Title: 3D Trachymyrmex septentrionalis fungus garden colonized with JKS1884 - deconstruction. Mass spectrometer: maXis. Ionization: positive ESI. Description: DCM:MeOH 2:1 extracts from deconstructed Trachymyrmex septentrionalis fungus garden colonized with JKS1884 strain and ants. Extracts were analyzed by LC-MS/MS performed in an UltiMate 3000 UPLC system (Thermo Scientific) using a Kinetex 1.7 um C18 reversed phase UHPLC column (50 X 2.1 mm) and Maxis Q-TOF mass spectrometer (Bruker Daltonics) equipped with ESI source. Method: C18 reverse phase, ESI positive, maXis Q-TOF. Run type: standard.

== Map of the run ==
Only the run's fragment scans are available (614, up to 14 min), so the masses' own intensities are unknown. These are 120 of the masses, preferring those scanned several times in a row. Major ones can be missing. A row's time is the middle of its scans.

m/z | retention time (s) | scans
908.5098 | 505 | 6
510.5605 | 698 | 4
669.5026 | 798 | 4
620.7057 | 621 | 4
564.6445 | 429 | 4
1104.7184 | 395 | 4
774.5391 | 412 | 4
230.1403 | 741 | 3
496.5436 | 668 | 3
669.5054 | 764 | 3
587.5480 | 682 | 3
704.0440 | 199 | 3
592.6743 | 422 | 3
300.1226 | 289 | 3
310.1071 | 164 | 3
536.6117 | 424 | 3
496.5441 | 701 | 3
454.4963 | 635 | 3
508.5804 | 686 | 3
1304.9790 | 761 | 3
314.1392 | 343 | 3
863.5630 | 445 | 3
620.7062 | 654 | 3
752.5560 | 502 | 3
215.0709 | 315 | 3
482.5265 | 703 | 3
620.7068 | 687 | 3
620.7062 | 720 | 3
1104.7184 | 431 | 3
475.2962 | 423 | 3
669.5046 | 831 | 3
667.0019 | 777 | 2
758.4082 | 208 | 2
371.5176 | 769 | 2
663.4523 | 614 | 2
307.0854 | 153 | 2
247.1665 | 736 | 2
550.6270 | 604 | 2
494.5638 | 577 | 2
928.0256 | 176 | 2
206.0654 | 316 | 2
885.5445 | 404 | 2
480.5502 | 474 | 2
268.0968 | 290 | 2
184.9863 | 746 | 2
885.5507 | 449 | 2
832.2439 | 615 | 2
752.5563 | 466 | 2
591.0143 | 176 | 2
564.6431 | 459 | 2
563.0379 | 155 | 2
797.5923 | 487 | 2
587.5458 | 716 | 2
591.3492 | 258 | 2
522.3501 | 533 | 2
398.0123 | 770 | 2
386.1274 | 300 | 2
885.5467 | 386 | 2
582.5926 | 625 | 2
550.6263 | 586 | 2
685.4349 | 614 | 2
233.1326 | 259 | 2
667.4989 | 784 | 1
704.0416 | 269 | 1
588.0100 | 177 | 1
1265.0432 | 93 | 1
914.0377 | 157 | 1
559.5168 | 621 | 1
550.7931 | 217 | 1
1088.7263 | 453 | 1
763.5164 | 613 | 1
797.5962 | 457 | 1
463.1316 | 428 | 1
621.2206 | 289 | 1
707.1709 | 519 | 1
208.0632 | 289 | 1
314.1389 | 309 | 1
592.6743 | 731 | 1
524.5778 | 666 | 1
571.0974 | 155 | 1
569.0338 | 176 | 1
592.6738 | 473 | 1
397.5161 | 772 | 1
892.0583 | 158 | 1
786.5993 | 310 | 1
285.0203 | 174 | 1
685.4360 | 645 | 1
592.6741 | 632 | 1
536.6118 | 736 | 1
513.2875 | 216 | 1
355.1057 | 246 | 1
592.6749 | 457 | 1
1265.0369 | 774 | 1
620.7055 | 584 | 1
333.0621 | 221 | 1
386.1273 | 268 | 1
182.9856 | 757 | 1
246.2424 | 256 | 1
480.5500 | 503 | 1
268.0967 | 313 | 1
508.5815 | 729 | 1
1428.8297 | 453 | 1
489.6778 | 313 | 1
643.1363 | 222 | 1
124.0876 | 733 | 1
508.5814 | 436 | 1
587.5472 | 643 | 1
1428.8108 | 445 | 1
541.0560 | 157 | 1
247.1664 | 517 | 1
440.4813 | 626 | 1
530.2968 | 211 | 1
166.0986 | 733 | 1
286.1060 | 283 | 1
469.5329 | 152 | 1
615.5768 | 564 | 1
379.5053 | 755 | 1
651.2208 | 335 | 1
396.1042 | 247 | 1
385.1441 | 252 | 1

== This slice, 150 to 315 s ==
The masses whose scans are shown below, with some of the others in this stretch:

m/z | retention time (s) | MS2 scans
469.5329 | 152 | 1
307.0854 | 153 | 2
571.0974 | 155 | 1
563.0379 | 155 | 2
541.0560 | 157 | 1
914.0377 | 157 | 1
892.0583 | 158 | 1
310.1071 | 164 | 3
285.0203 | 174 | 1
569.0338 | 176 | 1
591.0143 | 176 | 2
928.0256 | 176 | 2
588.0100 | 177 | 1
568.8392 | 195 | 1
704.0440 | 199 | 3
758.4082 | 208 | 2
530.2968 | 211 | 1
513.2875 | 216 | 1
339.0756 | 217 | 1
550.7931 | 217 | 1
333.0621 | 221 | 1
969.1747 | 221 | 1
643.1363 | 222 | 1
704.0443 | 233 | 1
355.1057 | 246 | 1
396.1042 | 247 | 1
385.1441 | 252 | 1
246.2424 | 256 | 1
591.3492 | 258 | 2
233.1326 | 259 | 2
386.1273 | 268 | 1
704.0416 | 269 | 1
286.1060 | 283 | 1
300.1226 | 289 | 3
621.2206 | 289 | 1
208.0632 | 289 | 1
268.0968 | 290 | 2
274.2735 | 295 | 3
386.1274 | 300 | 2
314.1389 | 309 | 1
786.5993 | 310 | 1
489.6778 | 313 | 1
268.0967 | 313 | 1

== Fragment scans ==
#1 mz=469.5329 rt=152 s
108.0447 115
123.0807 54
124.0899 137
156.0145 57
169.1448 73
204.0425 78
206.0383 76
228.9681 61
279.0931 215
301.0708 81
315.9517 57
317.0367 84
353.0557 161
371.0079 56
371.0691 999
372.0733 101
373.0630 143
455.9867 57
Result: Low-mass fragments fit 169.1448 C8H17N4+, 123.0807 C8H11O+, 108.0447 C6H6NO+. No formula scored well. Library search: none.

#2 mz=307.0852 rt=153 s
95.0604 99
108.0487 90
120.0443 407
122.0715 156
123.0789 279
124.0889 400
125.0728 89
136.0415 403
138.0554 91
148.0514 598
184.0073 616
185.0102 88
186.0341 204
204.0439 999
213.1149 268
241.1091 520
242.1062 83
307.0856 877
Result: [M+H]+ of C13H14N4O3S, probably Cc1cc(C)nc(NS(=O)(=O)c2ccc(NC=O)cc2)n1. (p = 0.72). Likely class: Benzene and substituted derivatives.
Possible structures for C13H14N4O3S [M+H]+ (probability): Cc1cc(C)nc(NS(=O)(=O)c2ccc(NC=O)cc2)n1 72%; none of these 28%
Peaks: 307.0856: C13H15N4O3S+ precursor; 241.1091: C13H13N4O+ (H2O2S lost); 213.1149: C12H13N4+ (CH2O3S lost); 204.0439: C6H10N3O3S+; 186.0341: C6H8N3O2S+ from *S(=O)(=O)Nc1nc(C)cc(C)n1; 184.0073: C7H6NO3S+ from *S(=O)(=O)c1ccc(NC=O)cc1; 148.0514: C7H6N3O+; 138.0554: C7H8NO2+; 123.0789: C6H9N3+•; 122.0715: C6H8N3+ from *Nc1nc(C)cc(C)n1; 120.0443: C7H6NO+ from *c1ccc(NC=O)cc1; 108.0487: C3H10NOS+; 95.0604: C5H7N2+

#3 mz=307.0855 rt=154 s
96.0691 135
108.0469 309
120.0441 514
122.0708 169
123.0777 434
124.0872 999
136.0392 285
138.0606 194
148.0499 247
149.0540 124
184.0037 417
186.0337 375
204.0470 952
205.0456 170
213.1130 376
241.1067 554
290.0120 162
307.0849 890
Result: [M+H]+ of C13H14N4O3S, probably Cc1cc(C)nc(NS(=O)(=O)c2ccc(NC=O)cc2)n1. (p = 0.70). Likely class: Benzene and substituted derivatives.
Possible structures for C13H14N4O3S [M+H]+ (probability): Cc1cc(C)nc(NS(=O)(=O)c2ccc(NC=O)cc2)n1 70%; none of these 30%
Peaks: 307.0849: C13H15N4O3S+ precursor; 213.1130: C12H13N4+ (CH2O3S lost); 186.0337: C6H8N3O2S+ from *S(=O)(=O)Nc1nc(C)cc(C)n1; 148.0499: C7H6N3O+; 136.0392: C7H6NO2+; 124.0872: C6H10N3+ from *Nc1nc(C)cc(C)n1; 122.0708: C6H8N3+ from *Nc1nc(C)cc(C)n1; 120.0441: C7H6NO+ from *c1ccc(NC=O)cc1

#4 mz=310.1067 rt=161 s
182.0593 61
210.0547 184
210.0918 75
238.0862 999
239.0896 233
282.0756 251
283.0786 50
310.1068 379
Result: Tentative composition C18H16NO4+. (p = 0.58).
Peaks: 310.1068: C18H16NO4+ precursor; 282.0756: C16H12NO4+ (C2H4 lost); 238.0862: C15H12NO2+ (C3H4O2 lost); 210.0918: C14H12NO+; 210.0547: C13H8NO2+

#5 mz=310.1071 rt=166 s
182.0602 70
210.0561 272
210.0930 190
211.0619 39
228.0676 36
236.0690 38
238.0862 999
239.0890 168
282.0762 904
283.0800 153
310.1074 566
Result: Tentative composition C18H16NO4+. (p = 0.58).
Peaks: 310.1074: C18H16NO4+ precursor; 282.0762: C16H12NO4+ (C2H4 lost); 238.0862: C15H12NO2+ (C3H4O2 lost); 210.0561: C13H8NO2+; 182.0602: C12H8NO+

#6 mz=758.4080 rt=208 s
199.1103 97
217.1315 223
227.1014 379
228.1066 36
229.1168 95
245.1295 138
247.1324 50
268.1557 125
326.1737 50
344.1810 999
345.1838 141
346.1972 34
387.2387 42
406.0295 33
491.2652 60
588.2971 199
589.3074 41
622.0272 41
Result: Likely formula C37H55N7O10 ([M+H]+, ion C37H56N7O10+). (p = 0.83). Likely class: Carboxylic acids and derivatives.
Possible structures for C37H55N7O10 [M+H]+ (probability): CC(NC(=O)C(N)C(C)C)C(=O)N1CCCC1C(=O)NC(Cc1ccccc1)C(=O)N1CCCC1C(=O)NC(CCC(=O)O)C(=O)NC(C(=O)O)C(C)C (in silico) 22%; none of these 78%
Peaks: 326.1737: C16H20N7O+; 247.1324: C15H19O3+; 245.1295: C14H17N2O2+

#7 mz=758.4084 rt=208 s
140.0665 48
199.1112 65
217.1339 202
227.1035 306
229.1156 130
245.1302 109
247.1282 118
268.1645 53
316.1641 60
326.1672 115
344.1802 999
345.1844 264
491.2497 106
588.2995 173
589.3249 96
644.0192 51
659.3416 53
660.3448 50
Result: Likely formula C37H55N7O10 ([M+H]+, ion C37H56N7O10+). (p = 0.84). Likely class: Carboxylic acids and derivatives.
Possible structures for C37H55N7O10 [M+H]+ (probability): CC(NC(=O)C(N)C(C)C)C(=O)N1CCCC1C(=O)NC(Cc1ccccc1)C(=O)N1CCCC1C(=O)NC(CCC(=O)O)C(=O)NC(C(=O)O)C(C)C (in silico) 22%; none of these 78%
Peaks: 659.3416: C32H47N6O9+ (C5H9NO lost); 245.1302: C14H17N2O2+; 229.1156: C5H17N4O6+; 217.1339: C13H17N2O+; 199.1112: C14H15O+

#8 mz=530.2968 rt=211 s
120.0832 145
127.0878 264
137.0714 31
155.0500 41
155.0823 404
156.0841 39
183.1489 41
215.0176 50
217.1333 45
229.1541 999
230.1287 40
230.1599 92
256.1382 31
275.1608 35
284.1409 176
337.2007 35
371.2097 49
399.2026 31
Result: Tentatively CCC(C)C(NC(=O)C1CCCN1C(=O)C(Cc1ccccc1)NC(=O)C1CCCN1C(=O)CN)C(=O)O or a related isomer (C27H39N5O6, [M+H]+). (p = 0.52). Likely class: Polypeptides.
Possible structures for C27H39N5O6 [M+H]+ (probability): CCC(C)C(NC(=O)C1CCCN1C(=O)C(Cc1ccccc1)NC(=O)C1CCCN1C(=O)CN)C(=O)O 20%; CC(C)CC(NC(=O)C1CCCN1C(=O)C(Cc1ccccc1)NC(=O)C1CCCN1C(=O)CN)C(=O)O 13%; none of these 67%
Peaks: 284.1409: C16H18N3O2+; 230.1287: C13H16N3O+; 229.1541: C11H21N2O3+; 217.1333: C13H17N2O+; 183.1489: C10H19N2O+; 155.0823: C7H11N2O2+; 155.0500: C11H7O+; 127.0878: C6H11N2O+

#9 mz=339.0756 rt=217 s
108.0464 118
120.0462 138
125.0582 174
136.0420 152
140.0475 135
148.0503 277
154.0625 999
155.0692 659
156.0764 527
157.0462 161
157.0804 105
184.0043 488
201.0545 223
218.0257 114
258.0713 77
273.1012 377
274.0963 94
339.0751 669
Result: Likely formula C13H14N4O5S ([M+H]+, ion C13H15N4O5S+). (p = 0.90). Likely class: Benzene and substituted derivatives.
Possible structures for C13H14N4O5S [M+H]+ (probability): COc1cc(NS(=O)(=O)c2ccc(NC=O)cc2)nc(OC)n1 48%; COc1cc(OC)nc(NS(=O)(=O)c2ccc(NC=O)cc2)n1 (in silico) 7%; none of these 45%
Peaks: 339.0751: C13H15N4O5S+ precursor; 184.0043: C5H4N4O2S+•; 156.0764: C6H10N3O2+; 155.0692: C6H9N3O2+•; 154.0625: C8H10O3+•; 148.0503: C7H6N3O+; 140.0475: C7H8O3+•; 136.0420: C4H10NO2S+; 125.0582: C5H7N3O+•

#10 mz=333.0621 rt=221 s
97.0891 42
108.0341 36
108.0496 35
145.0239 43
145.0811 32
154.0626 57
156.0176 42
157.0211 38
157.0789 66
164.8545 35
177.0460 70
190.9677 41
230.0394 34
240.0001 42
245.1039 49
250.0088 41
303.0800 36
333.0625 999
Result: [M+Na]+ of C12H14N4O4S; best candidate, uncertain: Sulfadimethoxine, COc1cc(NS(=O)(=O)c2ccc(N)cc2)nc(OC)n1. (p = 0.70). Likely class: Benzene and substituted derivatives. Another ion of the same compound would help confirm this.
Peaks: 333.0625: C12H14N4NaO4S+ precursor; 245.1039: C12H13N4O2+ (HNaO2S lost); 230.0394: C11H8N3OS+; 154.0626: C9H9NNa+; 145.0239: C4H5N2O4+

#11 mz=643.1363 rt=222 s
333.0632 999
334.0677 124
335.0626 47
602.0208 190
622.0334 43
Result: Elutes with scan 10, and together they fit one molecule, C12H14N4O4S, as [M+Na]+ there and [2M+Na]+ here. The ion is then C24H28N8NaO8S2+.

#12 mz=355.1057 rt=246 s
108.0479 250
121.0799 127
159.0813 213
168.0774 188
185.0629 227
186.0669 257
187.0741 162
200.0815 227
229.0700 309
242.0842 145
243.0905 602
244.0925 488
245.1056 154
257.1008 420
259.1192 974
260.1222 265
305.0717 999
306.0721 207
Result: Likely formula C14H18N4O5S ([M+H]+, ion C14H19N4O5S+). This scan alone may not settle the call. (p = 0.84).
Peaks: 305.0717: C13H13N4O3S+; 259.1192: C13H15N4O2+ (CH4O3S lost); 257.1008: C10H15N3O5+•; 244.0925: C9H14N3O5+; 243.0905: C9H15N4O2S+; 242.0842: C11H16NO3S+; 229.0700: C8H11N3O5+•; 200.0815: C11H10N3O+; 187.0741: C10H9N3O+•; 186.0669: C10H8N3O+; 185.0629: C9H13O2S+; 168.0774: C7H10N3O2+; 159.0813: C11H11O+; 121.0799: C4H13N2S+; 108.0479: C3H10NOS+

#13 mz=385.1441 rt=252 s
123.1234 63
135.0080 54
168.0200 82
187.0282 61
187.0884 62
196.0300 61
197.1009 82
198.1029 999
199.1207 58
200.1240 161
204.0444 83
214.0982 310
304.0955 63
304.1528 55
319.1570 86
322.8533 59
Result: Likely formula C18H20N6O2S ([M+H]+, ion C18H21N6O2S+). This scan alone may not settle the call. (p = 0.74).
Possible structures for C18H20N6O2S [M+H]+ (probability): Cc1cc(C)nc(Nc2ccc(S(=O)(=O)Nc3nc(C)cc(C)n3)cc2)n1 (in silico) 14%; none of these 86%
Peaks: 214.0982: C12H12N3O+; 197.1009: C11H17OS+; 196.0300: C6H6N5OS+; 187.0282: C5H7N4O2S+

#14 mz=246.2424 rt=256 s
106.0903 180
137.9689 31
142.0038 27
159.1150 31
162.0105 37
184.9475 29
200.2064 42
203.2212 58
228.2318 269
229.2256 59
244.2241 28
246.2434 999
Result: Ion formula C14H32NO2+; adduct and structure open. This scan alone may not settle the call.

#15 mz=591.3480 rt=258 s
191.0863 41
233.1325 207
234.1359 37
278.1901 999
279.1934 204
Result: Tentative formulas, best first: C28H51N2O11+, score 0.20. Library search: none.

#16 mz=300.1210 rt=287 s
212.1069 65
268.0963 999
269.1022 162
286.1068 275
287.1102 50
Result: Likely formula C17H17NO4 ([M+H]+, ion C17H18NO4+). (p = 1.00). Likely class: Coumarins and derivatives.
Possible structures for C17H17NO4 [M+H]+ (probability): COC(=O)c1cc2cc3c4c(c2oc1=O)CCCN4CCC3 (in silico) 20%; none of these 80%
Peaks: 286.1068: C16H16NO4+ (CH2 lost); 268.0963: C16H14NO3+ (CH4O lost); 212.1069: C14H14NO+ (C3H4O3 lost)

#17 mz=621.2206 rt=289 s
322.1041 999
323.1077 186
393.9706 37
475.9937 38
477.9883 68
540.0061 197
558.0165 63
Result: Appears at about the same time as scan 16, and the two masses fit one molecule, C17H17NO4, as [M+H]+ there and [2M+Na]+ here. That would make the ion C34H34N2NaO8+.
Peaks: 322.1041: C17H17NNaO4+

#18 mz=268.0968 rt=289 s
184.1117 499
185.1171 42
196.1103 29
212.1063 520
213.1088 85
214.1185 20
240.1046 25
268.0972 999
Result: Ion formula C16H14NO3+; adduct and structure open. (p = 0.93). Likely class: Coumarins and derivatives. This scan alone may not settle the call.
Peaks: 268.0972: C16H14NO3+ precursor; 212.1063: C14H14NO+ (C2O2 lost); 184.1117: C13H14N+ (C3O3 lost)

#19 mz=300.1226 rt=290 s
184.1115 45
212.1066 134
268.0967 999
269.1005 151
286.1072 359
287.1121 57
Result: Likely formula C17H17NO4 ([M+H]+, ion C17H18NO4+). (p = 1.00). Likely class: Coumarins and derivatives.
Possible structures for C17H17NO4 [M+H]+ (probability): COC(=O)c1cc2cc3c4c(c2oc1=O)CCCN4CCC3 (in silico) 20%; none of these 80%
Peaks: 286.1072: C16H16NO4+ (CH2 lost); 268.0967: C16H14NO3+ (CH4O lost); 212.1066: C14H14NO+ (C3H4O3 lost); 184.1115: C13H14N+

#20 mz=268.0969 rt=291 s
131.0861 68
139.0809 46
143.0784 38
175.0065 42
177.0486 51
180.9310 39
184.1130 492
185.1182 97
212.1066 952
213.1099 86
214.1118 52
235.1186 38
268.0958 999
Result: Ion formula C16H14NO3+; adduct and structure open. (p = 0.93). Likely class: Coumarins and derivatives. This scan alone may not settle the call.
Peaks: 268.0958: C16H14NO3+ precursor; 212.1066: C14H14NO+ (C2O2 lost); 184.1130: C13H14N+ (C3O3 lost); 131.0861: C10H11+

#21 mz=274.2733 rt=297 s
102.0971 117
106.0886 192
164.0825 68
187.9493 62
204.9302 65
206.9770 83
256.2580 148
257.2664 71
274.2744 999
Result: Tentative composition C16H36NO2+.

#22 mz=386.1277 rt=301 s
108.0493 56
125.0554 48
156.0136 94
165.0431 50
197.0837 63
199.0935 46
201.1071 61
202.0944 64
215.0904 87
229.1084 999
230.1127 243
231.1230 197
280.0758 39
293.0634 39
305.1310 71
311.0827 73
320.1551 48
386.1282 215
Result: Likely formula C18H19N5O3S ([M+H]+, ion C18H20N5O3S+). (p = 0.95).
Possible structures for C18H19N5O3S [M+H]+ (probability): COc1cc(NS(=O)(=O)c2ccc(N)cc2)nc(N(C)c2ccccc2)n1 (in silico) 10%; none of these 90%
Peaks: 386.1282: C18H20N5O3S+ precursor; 229.1084: C12H13N4O+; 215.0904: C14H15S+; 202.0944: C6H12N5O3+

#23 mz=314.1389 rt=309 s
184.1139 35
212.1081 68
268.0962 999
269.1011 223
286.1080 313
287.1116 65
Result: [M+H]+ of C18H19NO4; probably Coumarin 314, CCOC(=O)c1cc2cc3c4c(c2oc1=O)CCCN4CCC3 or a near isomer. (p = 0.82). Likely class: Coumarins and derivatives.
Possible structures for C18H19NO4 [M+H]+ (probability): Coumarin 314, CCOC(=O)c1cc2cc3c4c(c2oc1=O)CCCN4CCC3 46%; none of these 54%
Peaks: 286.1080: C16H16NO4+ (C2H4 lost); 268.0962: C16H14NO3+ (C2H6O lost); 212.1081: C14H14NO+

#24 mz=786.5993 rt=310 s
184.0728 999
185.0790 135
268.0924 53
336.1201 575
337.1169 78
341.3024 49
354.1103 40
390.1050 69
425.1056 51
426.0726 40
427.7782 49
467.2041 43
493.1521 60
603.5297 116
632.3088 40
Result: Level 3: PC 36:2 | C44H84NO8P | [M+H]+.
Peaks: 336.1201: C13H23NO7P+; 184.0728: C5H15NO4P+

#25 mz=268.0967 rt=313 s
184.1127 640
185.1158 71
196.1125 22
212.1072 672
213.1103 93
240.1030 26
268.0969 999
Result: Ion formula C16H14NO3+; adduct and structure open. (p = 0.99). Likely class: Coumarins and derivatives.
Peaks: 268.0969: C16H14NO3+ precursor; 212.1072: C14H14NO+ (C2O2 lost); 184.1127: C13H14N+ (C3O3 lost)

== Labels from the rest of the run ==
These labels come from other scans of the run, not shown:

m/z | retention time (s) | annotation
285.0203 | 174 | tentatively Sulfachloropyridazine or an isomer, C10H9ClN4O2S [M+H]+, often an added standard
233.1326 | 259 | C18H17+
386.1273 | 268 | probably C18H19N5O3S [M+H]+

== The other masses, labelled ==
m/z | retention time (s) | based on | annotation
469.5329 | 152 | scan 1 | unknown
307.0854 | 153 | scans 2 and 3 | likely Cc1cc(C)nc(NS(=O)(=O)c2ccc(NC=O)cc2)n1, C13H14N4O3S [M+H]+
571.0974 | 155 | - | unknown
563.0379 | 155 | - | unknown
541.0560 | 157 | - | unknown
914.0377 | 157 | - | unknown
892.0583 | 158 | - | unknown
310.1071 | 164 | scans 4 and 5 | tentatively C18H16NO4+
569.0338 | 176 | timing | probably [2M+H]+ of the molecule that gives 285.0203 (tentatively Sulfachloropyridazine or an isomer), often an added standard
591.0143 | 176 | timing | probably [2M+Na]+ of the molecule that gives 285.0203 (tentatively Sulfachloropyridazine or an isomer), often an added standard
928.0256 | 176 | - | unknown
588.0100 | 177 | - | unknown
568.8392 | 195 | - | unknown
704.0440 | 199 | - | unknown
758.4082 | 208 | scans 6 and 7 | probably C37H55N7O10 [M+H]+
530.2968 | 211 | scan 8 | tentatively CCC(C)C(NC(=O)C1CCCN1C(=O)C(Cc1ccccc1)NC(=O)C1CCCN1C(=O)CN)C(=O)O or an isomer, C27H39N5O6 [M+H]+
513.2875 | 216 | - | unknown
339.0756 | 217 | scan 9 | probably C13H14N4O5S [M+H]+
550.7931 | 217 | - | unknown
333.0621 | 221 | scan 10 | tentatively Sulfadimethoxine, C12H14N4O4S [M+Na]+, often an added standard
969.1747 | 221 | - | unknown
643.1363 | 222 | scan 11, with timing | probably [2M+Na]+ of the molecule that gives 333.0621 (tentatively Sulfadimethoxine), often an added standard
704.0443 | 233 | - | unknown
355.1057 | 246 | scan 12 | probably C14H18N4O5S [M+H]+
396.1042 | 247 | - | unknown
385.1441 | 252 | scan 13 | probably C18H20N6O2S [M+H]+
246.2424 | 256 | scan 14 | probably C14H32NO2+
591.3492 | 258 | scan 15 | unknown
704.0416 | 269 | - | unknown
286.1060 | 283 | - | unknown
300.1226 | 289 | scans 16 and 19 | probably C17H17NO4 [M+H]+
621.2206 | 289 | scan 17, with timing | probably [2M+Na]+ of the molecule that gives 300.1226 (C17H17NO4)
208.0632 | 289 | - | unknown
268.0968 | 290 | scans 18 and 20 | probably C16H14NO3+
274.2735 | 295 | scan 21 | tentatively C16H36NO2+
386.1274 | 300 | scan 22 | probably C18H19N5O3S [M+H]+
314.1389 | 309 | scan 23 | likely Coumarin 314 or an isomer, C18H19NO4 [M+H]+, usually a lab contaminant
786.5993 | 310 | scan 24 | PC 36:2, C44H84NO8P [M+H]+
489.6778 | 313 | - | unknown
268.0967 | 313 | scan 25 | C16H14NO3+

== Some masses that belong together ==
- At 174 s, 3 masses probably come from one molecule, tentatively Sulfachloropyridazine or an isomer (C10H9ClN4O2S), often an added standard: 285.0203 [M+H]+, 569.0338 [2M+H]+ and 591.0143 [2M+Na]+.
- At 221 s, 2 masses probably come from one molecule, tentatively Sulfadimethoxine (C12H14N4O4S), often an added standard: 333.0621 [M+Na]+ and 643.1363 [2M+Na]+.
- At 289 s, 2 masses probably come from one molecule, C17H17NO4: 300.1226 [M+H]+ and 621.2206 [2M+Na]+.